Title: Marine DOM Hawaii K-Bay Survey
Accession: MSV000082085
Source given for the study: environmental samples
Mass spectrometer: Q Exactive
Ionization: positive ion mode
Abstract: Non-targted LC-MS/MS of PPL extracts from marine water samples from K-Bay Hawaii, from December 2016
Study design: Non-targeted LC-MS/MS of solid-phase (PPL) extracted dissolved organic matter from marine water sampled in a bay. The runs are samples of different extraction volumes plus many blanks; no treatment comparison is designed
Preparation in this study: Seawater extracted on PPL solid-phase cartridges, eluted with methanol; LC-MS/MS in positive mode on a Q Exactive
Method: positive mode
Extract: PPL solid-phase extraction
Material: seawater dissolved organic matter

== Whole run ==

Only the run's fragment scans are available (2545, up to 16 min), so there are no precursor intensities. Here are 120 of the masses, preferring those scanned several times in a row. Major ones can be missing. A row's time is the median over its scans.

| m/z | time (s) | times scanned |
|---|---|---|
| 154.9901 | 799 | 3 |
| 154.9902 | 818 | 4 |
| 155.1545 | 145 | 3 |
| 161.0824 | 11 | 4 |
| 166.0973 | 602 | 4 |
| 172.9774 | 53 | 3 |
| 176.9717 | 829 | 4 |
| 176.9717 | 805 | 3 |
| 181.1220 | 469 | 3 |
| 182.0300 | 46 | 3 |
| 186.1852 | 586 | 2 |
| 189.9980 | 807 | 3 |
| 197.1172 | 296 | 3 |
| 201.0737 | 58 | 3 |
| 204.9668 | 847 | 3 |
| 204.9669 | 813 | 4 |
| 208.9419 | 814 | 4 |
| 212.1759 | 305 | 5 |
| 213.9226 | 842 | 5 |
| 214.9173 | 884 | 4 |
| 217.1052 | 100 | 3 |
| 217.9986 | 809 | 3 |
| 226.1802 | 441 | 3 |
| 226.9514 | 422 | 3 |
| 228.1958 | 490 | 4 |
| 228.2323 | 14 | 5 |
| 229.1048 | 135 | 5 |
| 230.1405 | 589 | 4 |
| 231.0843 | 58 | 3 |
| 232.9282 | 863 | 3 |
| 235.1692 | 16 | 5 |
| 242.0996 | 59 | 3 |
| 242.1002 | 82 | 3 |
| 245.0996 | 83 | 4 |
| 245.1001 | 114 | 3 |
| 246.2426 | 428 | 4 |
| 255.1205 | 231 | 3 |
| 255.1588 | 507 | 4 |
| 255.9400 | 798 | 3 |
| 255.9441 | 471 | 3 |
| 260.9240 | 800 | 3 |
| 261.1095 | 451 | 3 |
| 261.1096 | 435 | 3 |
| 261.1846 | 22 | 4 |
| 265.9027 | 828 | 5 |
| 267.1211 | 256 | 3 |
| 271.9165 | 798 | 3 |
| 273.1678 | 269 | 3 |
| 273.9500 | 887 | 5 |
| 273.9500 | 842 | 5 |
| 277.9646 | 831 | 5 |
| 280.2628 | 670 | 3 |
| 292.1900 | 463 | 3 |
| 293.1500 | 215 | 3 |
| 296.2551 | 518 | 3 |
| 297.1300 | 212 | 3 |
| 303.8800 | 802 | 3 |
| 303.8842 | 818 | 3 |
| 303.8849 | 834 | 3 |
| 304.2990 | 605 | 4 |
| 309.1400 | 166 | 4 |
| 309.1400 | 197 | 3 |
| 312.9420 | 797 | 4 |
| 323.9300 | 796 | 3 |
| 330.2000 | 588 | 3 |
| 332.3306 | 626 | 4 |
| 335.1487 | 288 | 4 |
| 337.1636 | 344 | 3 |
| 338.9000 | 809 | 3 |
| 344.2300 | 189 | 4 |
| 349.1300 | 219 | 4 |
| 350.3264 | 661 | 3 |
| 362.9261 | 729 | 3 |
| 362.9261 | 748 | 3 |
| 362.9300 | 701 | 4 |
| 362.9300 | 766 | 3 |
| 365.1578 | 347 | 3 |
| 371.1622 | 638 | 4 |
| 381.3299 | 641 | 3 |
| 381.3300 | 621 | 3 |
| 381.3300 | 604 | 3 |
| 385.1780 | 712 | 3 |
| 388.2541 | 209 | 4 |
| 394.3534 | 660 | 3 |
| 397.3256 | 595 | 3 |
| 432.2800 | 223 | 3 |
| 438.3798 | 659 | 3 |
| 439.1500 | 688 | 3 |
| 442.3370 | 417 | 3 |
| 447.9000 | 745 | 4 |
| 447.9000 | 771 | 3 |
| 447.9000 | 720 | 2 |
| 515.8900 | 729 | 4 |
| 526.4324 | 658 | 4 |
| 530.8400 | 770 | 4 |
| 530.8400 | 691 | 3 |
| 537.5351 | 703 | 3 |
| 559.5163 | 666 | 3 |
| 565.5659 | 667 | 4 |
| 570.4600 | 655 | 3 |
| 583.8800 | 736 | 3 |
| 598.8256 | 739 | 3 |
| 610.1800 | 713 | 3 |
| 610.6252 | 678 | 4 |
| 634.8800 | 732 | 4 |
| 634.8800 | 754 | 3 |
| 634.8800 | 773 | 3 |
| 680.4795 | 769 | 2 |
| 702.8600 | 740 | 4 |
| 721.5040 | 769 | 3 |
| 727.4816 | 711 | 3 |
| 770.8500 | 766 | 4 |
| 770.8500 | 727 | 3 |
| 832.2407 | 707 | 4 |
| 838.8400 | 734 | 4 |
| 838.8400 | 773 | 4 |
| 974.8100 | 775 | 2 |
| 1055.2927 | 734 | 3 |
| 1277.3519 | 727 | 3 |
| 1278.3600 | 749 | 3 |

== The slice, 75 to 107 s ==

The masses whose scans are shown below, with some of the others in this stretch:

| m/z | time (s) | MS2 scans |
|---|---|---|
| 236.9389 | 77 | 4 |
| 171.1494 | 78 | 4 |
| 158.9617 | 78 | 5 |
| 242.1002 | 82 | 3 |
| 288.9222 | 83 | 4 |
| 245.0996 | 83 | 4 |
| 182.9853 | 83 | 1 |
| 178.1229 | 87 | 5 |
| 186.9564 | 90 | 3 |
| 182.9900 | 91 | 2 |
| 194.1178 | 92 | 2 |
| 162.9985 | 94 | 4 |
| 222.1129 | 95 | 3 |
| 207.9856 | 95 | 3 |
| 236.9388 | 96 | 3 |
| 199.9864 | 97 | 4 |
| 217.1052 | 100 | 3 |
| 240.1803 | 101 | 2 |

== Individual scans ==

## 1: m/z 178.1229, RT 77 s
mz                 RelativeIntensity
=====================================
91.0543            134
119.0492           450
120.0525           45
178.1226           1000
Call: The ion is C11H16NO+. Estimated probability 1.00.
Fragment ions: 91.0543 C7H7+; 119.0492 C8H7O+; 178.1226 C11H16NO+ precursor

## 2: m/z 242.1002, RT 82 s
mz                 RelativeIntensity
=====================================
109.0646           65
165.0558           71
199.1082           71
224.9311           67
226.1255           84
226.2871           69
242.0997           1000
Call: Ion formula probably C9H17NNaO5+. This scan alone may not settle the call.

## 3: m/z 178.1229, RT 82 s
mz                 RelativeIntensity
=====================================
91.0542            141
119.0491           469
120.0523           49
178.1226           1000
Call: The ion is C11H16NO+. Estimated probability 1.00.
Fragment ions: 91.0542 C7H7+; 119.0491 C8H7O+; 178.1226 C11H16NO+ precursor

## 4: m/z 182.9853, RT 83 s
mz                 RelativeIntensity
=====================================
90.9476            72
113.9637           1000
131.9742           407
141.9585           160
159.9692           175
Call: Likely inorganic or metal-containing ion. Estimated probability 0.80.

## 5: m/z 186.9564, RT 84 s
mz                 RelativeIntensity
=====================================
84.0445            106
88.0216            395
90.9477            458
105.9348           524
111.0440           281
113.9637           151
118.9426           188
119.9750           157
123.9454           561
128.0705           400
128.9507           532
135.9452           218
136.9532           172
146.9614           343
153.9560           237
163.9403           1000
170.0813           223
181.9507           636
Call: Likely inorganic or metal-containing ion. Estimated probability 0.80.

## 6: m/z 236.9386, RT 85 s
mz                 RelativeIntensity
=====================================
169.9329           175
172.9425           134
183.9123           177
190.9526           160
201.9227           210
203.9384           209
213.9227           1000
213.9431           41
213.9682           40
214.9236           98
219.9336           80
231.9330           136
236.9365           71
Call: Likely inorganic or metal-containing ion. Estimated probability 0.80.

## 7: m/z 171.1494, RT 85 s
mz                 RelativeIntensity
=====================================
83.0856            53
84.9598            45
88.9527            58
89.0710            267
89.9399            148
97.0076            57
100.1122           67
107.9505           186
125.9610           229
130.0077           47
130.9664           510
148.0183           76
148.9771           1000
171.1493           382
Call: C9H19N2O+; most likely C9H18N2O as [M+H]+. No structure assigned. Much of the strong signal is not assigned to this ion.

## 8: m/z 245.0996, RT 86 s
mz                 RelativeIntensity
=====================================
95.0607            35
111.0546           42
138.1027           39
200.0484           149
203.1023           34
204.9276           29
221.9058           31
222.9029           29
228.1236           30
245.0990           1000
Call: Ion formula probably C9H18NaO6+. This scan alone may not settle the call.

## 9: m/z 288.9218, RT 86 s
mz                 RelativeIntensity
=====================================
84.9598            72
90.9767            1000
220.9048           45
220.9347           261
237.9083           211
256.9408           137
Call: Likely inorganic or metal-containing ion. Estimated probability 0.80.

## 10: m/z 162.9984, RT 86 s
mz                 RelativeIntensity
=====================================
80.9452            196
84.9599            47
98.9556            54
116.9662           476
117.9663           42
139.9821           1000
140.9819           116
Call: Likely inorganic or metal-containing ion. Estimated probability 0.80.

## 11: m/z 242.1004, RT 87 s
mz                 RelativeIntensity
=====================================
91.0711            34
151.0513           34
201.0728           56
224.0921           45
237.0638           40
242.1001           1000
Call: Ion formula probably C9H17NNaO5+. This scan alone may not settle the call.

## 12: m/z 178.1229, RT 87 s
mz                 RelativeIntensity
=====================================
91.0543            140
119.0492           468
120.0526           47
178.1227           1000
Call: The ion is C11H16NO+. Estimated probability 1.00.
Fragment ions: 91.0543 C7H7+; 119.0492 C8H7O+; 178.1227 C11H16NO+ precursor

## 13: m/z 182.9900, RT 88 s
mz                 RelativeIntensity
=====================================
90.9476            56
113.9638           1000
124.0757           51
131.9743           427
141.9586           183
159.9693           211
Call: Likely inorganic or metal-containing ion. Estimated probability 0.80.

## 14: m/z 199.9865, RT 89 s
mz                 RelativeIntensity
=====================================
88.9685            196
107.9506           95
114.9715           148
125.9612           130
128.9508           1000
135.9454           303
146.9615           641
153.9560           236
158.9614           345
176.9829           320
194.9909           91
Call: Likely inorganic or metal-containing ion. Estimated probability 0.80.

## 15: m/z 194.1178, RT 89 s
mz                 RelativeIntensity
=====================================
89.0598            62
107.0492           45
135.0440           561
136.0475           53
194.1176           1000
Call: The ion is C11H16NO2+. Estimated probability 0.99.
Fragment ions: 107.0492 C7H7O+; 135.0440 C8H7O2+; 194.1176 C11H16NO2+ precursor

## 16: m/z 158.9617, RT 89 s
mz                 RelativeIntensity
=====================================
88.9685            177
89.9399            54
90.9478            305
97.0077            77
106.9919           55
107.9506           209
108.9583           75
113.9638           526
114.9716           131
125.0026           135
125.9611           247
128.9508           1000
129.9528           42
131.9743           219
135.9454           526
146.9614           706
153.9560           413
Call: Likely salt cluster ion. Estimated probability 0.80.

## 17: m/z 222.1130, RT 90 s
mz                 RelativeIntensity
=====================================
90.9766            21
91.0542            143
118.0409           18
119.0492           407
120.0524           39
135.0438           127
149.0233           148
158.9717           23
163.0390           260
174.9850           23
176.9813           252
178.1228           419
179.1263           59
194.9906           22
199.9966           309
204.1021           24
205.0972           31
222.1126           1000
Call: Ion formula probably C12H16NO3+. Estimated probability 0.69.
Fragment ions: 91.0542 C7H7+; 119.0492 C8H7O+; 135.0438 C8H7O2+; 149.0233 C8H5O3+; 163.0390 C9H7O3+; 178.1228 C11H16NO+; 204.1021 C12H14NO2+; 222.1126 C12H16NO3+ precursor

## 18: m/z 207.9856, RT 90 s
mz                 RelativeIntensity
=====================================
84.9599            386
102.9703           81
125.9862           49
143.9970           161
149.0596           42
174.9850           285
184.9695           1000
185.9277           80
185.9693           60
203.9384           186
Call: Likely inorganic or metal-containing ion. Estimated probability 0.80.

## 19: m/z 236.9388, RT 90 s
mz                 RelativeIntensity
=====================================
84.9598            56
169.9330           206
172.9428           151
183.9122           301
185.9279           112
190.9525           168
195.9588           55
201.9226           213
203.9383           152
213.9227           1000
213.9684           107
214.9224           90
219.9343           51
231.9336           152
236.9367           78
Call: Likely inorganic or metal-containing ion. Estimated probability 0.80.

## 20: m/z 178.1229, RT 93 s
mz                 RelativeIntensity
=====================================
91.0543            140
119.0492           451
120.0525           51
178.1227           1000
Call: The ion is C11H16NO+. Estimated probability 1.00.
Fragment ions: 91.0543 C7H7+; 119.0492 C8H7O+; 178.1227 C11H16NO+ precursor

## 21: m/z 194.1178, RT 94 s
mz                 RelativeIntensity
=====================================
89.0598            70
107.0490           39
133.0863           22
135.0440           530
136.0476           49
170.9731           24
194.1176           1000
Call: The ion is C11H16NO2+. Estimated probability 0.99.
Fragment ions: 107.0490 C7H7O+; 135.0440 C8H7O2+; 194.1176 C11H16NO2+ precursor

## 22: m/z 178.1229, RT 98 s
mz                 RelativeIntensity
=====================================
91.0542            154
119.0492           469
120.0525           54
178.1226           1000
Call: The ion is C11H16NO+. Estimated probability 1.00.
Fragment ions: 91.0542 C7H7+; 119.0492 C8H7O+; 178.1226 C11H16NO+ precursor

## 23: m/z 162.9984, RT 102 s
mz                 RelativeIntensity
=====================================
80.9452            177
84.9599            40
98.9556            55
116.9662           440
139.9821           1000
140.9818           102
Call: Likely inorganic or metal-containing ion. Estimated probability 0.80.

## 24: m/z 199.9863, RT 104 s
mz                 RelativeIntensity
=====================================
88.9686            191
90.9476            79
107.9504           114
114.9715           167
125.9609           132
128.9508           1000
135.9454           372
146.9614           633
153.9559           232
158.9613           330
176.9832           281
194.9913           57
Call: Likely inorganic or metal-containing ion. Estimated probability 0.80.

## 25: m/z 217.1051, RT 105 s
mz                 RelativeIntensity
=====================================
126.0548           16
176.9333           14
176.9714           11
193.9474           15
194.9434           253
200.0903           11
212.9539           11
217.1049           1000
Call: Likely inorganic or metal-containing ion. This scan alone may not settle the call. Estimated probability 0.78.

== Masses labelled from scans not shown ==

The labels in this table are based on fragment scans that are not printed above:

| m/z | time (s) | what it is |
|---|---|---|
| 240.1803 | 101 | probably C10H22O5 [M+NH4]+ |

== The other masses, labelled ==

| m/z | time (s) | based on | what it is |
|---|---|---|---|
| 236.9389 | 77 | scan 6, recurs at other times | probably an inorganic or metal-containing ion (perhaps background, or a peak's tail) |
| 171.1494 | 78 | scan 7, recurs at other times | probably C9H18N2O [M+H]+ (the spectrum may be mixed) (perhaps background, or a peak's tail) |
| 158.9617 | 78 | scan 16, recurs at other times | probably a salt cluster ion (perhaps background, or a peak's tail) |
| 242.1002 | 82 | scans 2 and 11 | tentatively C9H17NNaO5+ |
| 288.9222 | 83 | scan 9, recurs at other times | probably an inorganic or metal-containing ion (perhaps background, or a peak's tail) |
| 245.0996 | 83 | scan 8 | tentatively C9H18NaO6+ |
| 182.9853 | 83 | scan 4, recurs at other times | probably an inorganic or metal-containing ion (perhaps background, or a peak's tail) |
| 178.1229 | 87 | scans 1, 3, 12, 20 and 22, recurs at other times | C11H16NO+ (perhaps background, or a peak's tail) |
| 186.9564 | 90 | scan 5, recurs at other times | probably an inorganic or metal-containing ion (perhaps background, or a peak's tail) |
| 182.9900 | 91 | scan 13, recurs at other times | probably an inorganic or metal-containing ion (perhaps background, or a peak's tail) |
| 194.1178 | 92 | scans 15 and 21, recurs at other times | C11H16NO2+ (perhaps background, or a peak's tail) |
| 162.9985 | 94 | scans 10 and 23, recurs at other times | probably an inorganic or metal-containing ion (perhaps background, or a peak's tail) |
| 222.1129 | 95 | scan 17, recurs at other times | tentatively C12H16NO3+ (perhaps background, or a peak's tail) |
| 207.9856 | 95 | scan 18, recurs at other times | probably an inorganic or metal-containing ion (perhaps background, or a peak's tail) |
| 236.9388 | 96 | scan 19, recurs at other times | probably an inorganic or metal-containing ion (perhaps background, or a peak's tail) |
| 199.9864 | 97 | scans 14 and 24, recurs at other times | probably an inorganic or metal-containing ion (perhaps background, or a peak's tail) |
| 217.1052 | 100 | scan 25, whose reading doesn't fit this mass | unassigned |